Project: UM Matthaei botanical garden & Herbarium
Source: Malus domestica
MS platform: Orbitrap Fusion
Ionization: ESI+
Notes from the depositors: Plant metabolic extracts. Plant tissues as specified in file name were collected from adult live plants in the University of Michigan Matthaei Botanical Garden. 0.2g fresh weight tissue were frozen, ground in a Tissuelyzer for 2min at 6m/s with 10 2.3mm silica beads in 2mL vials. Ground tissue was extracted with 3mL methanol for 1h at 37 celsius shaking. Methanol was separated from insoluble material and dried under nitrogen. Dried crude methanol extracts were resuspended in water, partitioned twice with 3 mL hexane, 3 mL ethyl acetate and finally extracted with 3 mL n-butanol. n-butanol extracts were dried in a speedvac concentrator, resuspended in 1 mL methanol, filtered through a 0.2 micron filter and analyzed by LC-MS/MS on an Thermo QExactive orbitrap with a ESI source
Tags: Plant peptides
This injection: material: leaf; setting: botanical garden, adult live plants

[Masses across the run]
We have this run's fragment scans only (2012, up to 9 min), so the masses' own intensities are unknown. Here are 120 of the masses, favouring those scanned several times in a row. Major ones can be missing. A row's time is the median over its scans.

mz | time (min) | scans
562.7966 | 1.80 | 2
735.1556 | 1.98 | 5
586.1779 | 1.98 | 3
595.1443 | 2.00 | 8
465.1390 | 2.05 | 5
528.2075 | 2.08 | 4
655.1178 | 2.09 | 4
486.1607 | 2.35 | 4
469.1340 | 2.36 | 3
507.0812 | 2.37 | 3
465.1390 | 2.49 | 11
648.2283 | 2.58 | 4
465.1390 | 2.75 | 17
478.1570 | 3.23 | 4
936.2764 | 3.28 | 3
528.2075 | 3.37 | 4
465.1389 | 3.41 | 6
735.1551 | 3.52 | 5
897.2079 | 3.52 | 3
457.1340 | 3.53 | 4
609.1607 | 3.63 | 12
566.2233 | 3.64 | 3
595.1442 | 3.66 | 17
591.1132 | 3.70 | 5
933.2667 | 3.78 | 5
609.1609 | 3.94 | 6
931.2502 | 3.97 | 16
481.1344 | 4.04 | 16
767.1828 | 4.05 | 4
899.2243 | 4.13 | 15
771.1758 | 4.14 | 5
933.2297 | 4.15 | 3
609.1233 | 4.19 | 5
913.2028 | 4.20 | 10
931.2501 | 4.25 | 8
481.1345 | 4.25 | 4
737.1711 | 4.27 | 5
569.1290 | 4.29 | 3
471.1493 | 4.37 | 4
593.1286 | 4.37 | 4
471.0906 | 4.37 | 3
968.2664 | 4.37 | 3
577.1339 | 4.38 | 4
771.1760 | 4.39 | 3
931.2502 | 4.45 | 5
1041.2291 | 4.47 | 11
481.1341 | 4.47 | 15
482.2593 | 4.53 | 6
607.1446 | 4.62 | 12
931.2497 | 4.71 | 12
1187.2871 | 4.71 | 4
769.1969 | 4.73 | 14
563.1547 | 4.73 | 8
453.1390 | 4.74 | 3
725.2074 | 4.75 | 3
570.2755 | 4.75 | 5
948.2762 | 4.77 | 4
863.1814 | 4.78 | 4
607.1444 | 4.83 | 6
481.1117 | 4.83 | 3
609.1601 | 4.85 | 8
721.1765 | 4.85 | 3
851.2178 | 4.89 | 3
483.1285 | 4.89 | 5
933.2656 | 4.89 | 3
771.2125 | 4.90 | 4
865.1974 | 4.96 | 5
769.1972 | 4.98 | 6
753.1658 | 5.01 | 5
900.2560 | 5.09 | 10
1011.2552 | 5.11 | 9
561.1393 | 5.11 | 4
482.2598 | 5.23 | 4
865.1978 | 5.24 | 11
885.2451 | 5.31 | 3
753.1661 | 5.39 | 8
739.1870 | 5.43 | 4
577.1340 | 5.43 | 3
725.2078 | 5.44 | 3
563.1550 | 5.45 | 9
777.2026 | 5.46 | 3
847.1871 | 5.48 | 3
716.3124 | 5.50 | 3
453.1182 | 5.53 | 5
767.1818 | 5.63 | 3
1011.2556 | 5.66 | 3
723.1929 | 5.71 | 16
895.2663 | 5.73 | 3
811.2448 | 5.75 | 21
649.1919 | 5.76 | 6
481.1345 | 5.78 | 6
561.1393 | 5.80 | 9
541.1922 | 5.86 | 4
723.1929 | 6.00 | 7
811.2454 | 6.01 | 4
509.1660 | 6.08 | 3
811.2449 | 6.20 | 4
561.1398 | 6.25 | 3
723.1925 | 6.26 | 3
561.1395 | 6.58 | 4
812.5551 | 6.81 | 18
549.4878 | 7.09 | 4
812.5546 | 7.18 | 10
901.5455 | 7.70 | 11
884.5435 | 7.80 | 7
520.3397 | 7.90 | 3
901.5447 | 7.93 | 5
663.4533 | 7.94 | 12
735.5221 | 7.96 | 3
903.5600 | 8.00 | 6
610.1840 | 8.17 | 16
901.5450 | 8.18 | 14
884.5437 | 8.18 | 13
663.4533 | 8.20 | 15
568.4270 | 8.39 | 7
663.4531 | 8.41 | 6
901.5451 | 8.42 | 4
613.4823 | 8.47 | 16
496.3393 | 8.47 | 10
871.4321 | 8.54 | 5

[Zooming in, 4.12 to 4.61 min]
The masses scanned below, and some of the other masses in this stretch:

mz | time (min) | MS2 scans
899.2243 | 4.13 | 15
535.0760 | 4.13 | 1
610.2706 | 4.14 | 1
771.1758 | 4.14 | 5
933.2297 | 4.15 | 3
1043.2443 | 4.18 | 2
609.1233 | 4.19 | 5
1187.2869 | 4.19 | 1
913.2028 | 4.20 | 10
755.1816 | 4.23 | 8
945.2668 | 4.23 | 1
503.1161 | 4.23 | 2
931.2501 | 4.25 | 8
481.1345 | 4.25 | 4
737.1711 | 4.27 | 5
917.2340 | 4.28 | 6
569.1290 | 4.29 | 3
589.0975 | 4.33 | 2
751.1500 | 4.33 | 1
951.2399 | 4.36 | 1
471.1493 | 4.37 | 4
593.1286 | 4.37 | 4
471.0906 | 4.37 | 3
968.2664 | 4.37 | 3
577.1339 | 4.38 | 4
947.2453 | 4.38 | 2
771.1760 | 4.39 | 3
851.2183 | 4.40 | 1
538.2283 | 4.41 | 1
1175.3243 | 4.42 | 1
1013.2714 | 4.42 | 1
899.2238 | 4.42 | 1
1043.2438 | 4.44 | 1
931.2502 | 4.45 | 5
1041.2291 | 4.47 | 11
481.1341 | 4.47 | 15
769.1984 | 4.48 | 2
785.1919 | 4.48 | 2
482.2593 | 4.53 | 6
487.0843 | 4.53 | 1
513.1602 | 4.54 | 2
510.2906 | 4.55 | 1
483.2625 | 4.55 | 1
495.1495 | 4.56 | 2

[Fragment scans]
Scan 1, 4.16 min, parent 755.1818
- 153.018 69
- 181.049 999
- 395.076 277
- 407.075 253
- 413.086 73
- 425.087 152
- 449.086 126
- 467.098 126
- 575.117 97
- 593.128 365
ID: Mass differences fit C6H10O5 to 593.128. Ion C36H35O18+, likely [M+H]+ of C36H34O18; structure open.

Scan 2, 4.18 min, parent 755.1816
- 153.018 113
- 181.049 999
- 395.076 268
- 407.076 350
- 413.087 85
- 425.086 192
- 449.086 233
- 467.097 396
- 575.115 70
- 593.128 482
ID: Mass differences fit C6H10O5 to 593.128. Ion C36H35O18+, likely [M+H]+ of C36H34O18; structure open.

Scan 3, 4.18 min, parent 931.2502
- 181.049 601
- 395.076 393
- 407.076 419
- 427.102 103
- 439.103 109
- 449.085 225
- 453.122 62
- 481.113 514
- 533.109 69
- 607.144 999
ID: Mass differences fit C12H20O10 to 607.144. Tentative composition C43H47O23+.

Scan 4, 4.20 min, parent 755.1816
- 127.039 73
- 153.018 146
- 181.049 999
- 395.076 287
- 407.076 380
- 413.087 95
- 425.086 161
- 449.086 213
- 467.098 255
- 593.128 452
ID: Mass differences fit C6H10O5 to 593.128. Ion C36H35O18+, likely [M+H]+ of C36H34O18; structure open.

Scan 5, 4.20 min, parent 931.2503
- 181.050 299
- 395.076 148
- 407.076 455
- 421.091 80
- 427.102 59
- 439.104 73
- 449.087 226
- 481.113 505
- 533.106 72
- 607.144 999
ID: Mass differences fit C12H20O10 to 607.144. Tentative composition C43H47O23+.

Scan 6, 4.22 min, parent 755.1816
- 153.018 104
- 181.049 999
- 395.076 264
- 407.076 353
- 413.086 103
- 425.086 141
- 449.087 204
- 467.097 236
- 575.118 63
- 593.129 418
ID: Mass differences fit C6H10O5 to 593.129. Ion C36H35O18+, likely [M+H]+ of C36H34O18; structure open.

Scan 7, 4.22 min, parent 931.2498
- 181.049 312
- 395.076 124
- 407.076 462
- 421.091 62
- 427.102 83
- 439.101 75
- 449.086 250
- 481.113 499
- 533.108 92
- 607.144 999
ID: Mass differences fit C12H20O10 to 607.144. Tentative composition C43H47O23+.

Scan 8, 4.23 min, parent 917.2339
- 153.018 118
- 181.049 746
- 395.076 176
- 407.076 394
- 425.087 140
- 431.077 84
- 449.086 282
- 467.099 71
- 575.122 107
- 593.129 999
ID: Mass differences fit C12H20O10 to 593.129. Tentative composition C42H45O23+.

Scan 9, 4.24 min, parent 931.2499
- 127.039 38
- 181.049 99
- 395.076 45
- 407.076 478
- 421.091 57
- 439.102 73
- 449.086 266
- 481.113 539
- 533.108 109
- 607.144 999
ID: Mass differences fit C12H20O10 to 607.144. Tentative composition C43H47O23+.

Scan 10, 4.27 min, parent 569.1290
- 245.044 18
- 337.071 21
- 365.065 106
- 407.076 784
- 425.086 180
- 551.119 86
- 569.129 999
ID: Mass differences fit H2O to 551.119, C6H10O5 to 407.076. Tentative composition C28H25O13+.

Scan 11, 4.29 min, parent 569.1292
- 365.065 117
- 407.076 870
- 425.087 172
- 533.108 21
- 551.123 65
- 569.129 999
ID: Mass differences fit C6H10O5 to 407.076. Tentative composition C28H25O13+.

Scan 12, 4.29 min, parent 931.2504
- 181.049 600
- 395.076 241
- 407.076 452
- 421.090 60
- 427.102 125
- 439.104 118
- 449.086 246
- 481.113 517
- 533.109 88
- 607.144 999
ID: Mass differences fit C12H20O10 to 607.144. Tentative composition C43H47O23+.

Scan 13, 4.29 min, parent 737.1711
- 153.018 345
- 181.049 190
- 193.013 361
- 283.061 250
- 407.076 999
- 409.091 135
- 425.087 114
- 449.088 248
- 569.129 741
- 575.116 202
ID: Ion C36H33O17+, likely [M+H]+ of C36H32O17; structure open.

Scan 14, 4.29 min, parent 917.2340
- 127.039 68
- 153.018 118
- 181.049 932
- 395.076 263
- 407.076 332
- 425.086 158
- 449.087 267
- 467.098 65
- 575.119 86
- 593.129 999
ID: Mass differences fit C12H20O10 to 593.129. Tentative composition C42H45O23+.

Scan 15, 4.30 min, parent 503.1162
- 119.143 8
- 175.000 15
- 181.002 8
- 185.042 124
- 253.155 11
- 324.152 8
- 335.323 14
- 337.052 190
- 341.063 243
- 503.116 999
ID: Mass differences fit C6H10O5 to 341.063. Tentatively COc1c(O)cc(C2CC(=O)c3c(O)cc(OC4OC(CO)C(O)C(O)C4O)cc3O2)cc1O or a related isomer (C22H24O12, [M+Na]+). Class: Flavonoids.

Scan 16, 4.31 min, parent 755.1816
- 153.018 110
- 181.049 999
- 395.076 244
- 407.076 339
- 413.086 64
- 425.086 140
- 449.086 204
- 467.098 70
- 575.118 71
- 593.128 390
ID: Mass differences fit C6H10O5 to 593.128. Ion C36H35O18+, likely [M+H]+ of C36H34O18; structure open.

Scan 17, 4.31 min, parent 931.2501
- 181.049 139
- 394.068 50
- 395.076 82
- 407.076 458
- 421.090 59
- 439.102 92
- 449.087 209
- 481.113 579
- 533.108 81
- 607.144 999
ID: Mass differences fit C12H20O10 to 607.144. Tentative composition C43H47O23+.

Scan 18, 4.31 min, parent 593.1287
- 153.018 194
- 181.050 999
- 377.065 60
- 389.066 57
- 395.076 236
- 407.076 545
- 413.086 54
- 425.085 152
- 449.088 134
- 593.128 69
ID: The ion is C30H25O13+.

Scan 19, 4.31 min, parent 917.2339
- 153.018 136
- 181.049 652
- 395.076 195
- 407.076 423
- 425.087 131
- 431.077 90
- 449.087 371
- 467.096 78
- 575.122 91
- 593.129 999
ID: Mass differences fit C12H20O10 to 593.129. Ion C42H45O23+, likely [M+H]+ of C42H44O23; structure open.

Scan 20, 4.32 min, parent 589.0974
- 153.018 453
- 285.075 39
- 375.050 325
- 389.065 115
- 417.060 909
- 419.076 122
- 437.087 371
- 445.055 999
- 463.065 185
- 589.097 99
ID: The ion is C30H21O13+. Class: Flavonoids.

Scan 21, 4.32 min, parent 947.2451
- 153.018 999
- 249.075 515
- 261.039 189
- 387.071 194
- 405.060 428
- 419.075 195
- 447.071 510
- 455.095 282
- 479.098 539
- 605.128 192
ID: Tentative composition C43H47O24+.

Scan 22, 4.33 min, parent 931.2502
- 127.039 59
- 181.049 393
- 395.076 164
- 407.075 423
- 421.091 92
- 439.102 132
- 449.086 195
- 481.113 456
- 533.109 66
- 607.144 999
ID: Mass differences fit C12H20O10 to 607.144. Tentative composition C43H47O23+.

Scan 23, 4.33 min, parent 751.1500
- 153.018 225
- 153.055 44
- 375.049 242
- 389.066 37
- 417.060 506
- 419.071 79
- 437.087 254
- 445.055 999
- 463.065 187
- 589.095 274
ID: Tentative composition C36H31O18+.

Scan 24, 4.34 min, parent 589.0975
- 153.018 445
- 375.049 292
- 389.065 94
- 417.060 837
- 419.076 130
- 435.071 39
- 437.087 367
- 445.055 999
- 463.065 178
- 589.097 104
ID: Ion C30H21O13+, likely [M+H]+ of C30H20O13; structure open. Class: Flavonoids.

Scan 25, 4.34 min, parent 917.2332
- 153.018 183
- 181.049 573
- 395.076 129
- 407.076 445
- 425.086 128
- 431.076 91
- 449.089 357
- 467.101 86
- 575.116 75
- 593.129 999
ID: Mass differences fit C12H20O10 to 593.129. Ion C42H45O23+, likely [M+H]+ of C42H44O23; structure open.

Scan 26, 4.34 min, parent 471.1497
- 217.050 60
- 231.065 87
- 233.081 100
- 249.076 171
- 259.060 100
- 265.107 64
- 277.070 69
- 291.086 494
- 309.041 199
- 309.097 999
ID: The ion is C21H27O12+.

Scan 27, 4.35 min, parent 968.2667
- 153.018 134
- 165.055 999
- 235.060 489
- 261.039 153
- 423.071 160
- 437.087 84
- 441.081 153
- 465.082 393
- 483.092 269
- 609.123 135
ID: Ion C42H50NO25+, likely [M+NH4]+ of C42H46O25; structure open.

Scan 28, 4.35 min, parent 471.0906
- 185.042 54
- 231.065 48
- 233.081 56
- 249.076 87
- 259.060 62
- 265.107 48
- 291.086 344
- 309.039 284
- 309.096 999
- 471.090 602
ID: Mass differences fit C6H10O5 to 309.039. Ion C21H20NaO11+, likely [M+Na]+ of C21H20O11; structure open. A better scan would help confirm this.
Chance of each structure for C21H20O11 [M+Na]+:
Maritimetin-6-O-glucoside, O=C1C(=Cc2ccc(O)c(O)c2)Oc2c1ccc(OC1OC(CO)C(O)C(O)C1O)c2O (10%)
Luteolin-4'-O-glucoside, O=c1cc(-c2ccc(OC3OC(CO)C(O)C(O)C3O)c(O)c2)oc2cc(O)cc(O)c12 (4%)
kaempferol-7-O-hexoside, O=c1c(O)c(-c2ccc(O)cc2)oc2cc(OC3OC(CO)C(O)C(O)C3O)cc(O)c12 (4%)
Kaempferol-3-O-glucoside, O=c1c(OC2OC(CO)C(O)C(O)C2O)c(-c2ccc(O)cc2)oc2cc(O)cc(O)c12 (3%)
none of these (79%)

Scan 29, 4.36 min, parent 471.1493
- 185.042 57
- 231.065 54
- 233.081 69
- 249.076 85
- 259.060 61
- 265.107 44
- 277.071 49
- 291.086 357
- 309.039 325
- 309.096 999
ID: The ion is C21H27O12+.

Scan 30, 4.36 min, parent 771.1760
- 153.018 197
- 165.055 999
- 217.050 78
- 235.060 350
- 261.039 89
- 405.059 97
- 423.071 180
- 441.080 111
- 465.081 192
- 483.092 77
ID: Tentative composition C36H35O19+. Another ion of the same compound would help confirm this.

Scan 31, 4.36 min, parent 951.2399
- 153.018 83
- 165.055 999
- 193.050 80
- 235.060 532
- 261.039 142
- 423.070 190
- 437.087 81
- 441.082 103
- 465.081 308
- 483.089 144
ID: Appears at about the same time as scan 27, and together they fit one molecule, C42H46O25, as [M+NH4]+ there and [M+H]+ here. So this ion is probably C42H47O25+.

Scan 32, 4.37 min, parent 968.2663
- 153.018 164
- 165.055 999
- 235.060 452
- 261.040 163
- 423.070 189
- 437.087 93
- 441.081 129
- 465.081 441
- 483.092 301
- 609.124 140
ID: Ion C42H50NO25+, likely [M+NH4]+ of C42H46O25; structure open.

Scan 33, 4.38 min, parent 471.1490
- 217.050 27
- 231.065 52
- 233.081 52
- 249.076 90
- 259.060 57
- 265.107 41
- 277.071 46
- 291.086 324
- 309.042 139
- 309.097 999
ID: The ion is C21H27O12+.

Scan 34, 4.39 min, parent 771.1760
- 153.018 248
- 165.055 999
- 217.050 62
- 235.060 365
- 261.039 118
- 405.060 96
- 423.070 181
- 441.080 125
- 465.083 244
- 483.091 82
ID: Tentative composition C36H35O19+. A better scan would help confirm this.

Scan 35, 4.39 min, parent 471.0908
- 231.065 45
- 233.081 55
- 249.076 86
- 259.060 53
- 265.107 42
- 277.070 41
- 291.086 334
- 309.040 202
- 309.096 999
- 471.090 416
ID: Ion C21H20NaO11+, likely [M+Na]+ of C21H20O11; structure open. A better scan would help confirm this.
Chance of each structure for C21H20O11 [M+Na]+:
Maritimetin-6-O-glucoside, O=C1C(=Cc2ccc(O)c(O)c2)Oc2c1ccc(OC1OC(CO)C(O)C(O)C1O)c2O (9%)
Luteolin-4'-O-glucoside, O=c1cc(-c2ccc(OC3OC(CO)C(O)C(O)C3O)c(O)c2)oc2cc(O)cc(O)c12 (3%)
kaempferol-7-O-hexoside, O=c1c(O)c(-c2ccc(O)cc2)oc2cc(OC3OC(CO)C(O)C(O)C3O)cc(O)c12 (3%)
Kaempferol-3-O-glucoside, O=c1c(OC2OC(CO)C(O)C(O)C2O)c(-c2ccc(O)cc2)oc2cc(O)cc(O)c12 (3%)
none of these (82%)

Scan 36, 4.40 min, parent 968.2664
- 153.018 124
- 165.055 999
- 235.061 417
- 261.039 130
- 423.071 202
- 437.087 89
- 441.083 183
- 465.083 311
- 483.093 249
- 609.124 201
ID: Ion C42H50NO25+, likely [M+NH4]+ of C42H46O25; structure open.

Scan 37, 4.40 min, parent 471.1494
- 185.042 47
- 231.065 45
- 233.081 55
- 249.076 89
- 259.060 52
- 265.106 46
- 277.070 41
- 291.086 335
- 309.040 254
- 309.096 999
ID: The ion is C21H27O12+.

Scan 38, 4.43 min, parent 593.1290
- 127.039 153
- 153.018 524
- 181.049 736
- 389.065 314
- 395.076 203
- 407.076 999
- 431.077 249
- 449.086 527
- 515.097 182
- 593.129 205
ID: The ion is C30H25O13+.

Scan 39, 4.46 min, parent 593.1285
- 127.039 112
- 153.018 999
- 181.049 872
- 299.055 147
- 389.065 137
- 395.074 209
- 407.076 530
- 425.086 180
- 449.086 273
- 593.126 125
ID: The ion is C30H25O13+.

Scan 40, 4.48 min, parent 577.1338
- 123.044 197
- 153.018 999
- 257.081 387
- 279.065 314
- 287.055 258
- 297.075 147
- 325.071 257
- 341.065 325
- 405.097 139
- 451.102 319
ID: Ion C30H25O12+, likely [M+H]+ of C30H24O12; structure open.

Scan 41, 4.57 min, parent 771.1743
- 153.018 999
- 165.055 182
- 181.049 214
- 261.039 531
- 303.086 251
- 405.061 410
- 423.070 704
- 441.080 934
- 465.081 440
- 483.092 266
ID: Ion C36H35O19+, likely [M+H]+ of C36H34O19; structure open.

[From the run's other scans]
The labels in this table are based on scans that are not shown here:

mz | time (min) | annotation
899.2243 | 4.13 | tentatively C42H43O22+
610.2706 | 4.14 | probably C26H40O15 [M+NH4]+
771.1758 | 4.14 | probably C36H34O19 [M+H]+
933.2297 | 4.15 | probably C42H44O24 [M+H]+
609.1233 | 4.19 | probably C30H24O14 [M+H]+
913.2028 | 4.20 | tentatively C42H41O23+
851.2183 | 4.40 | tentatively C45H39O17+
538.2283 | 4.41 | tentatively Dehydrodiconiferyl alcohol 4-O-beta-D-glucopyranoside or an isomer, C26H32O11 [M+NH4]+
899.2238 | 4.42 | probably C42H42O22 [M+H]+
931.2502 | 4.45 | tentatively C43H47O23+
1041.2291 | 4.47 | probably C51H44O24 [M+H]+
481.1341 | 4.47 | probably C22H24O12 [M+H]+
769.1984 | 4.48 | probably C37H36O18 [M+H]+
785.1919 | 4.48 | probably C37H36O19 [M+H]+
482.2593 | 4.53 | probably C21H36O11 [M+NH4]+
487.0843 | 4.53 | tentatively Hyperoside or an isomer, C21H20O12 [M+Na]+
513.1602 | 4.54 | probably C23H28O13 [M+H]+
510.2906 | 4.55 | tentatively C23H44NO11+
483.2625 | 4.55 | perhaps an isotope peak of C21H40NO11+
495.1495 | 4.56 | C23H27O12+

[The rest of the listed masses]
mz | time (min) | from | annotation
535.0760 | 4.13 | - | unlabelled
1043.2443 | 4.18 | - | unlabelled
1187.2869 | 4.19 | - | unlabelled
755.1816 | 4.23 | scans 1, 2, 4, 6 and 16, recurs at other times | probably C36H34O18 [M+H]+ (perhaps background, or a peak's tail)
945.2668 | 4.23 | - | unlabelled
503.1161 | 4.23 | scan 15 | tentatively COc1c(O)cc(C2CC(=O)c3c(O)cc(OC4OC(CO)C(O)C(O)C4O)cc3O2)cc1O or an isomer, C22H24O12 [M+Na]+
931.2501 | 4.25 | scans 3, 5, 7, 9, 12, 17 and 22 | tentatively C43H47O23+
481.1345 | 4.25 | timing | probably [M+H]+ of the molecule that gives 503.1161 (C22H24O12)
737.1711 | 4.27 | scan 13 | probably C36H32O17 [M+H]+
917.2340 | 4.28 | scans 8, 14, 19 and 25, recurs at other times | probably C42H44O23 [M+H]+ (perhaps background, or a peak's tail)
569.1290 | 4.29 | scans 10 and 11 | tentatively C28H25O13+
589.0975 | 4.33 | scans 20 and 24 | probably C30H20O13 [M+H]+
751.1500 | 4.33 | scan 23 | tentatively C36H31O18+
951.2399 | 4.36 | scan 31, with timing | probably [M+H]+ of the molecule that gives 968.2664 (C42H46O25)
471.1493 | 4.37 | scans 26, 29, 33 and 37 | C21H27O12+
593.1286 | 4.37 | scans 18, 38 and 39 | C30H25O13+
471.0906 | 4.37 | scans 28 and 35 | probably C21H20O11 [M+Na]+
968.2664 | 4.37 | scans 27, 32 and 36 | probably C42H46O25 [M+NH4]+
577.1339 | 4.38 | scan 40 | probably C30H24O12 [M+H]+
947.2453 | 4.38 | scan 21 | tentatively C43H47O24+
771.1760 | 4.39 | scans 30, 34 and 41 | probably C36H34O19 [M+H]+
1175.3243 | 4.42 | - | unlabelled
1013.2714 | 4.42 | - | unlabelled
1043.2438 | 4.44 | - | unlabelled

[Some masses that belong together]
- At 4.23 min, 2 masses probably come from one molecule, tentatively COc1c(O)cc(C2CC(=O)c3c(O)cc(OC4OC(CO)C(O)C(O)C4O)cc3O2)cc1O or an isomer (C22H24O12): 503.1161 [M+Na]+ and 481.1345 [M+H]+.
- At 4.37 min, 2 masses probably come from one molecule, C42H46O25: 968.2664 [M+NH4]+ and 951.2399 [M+H]+.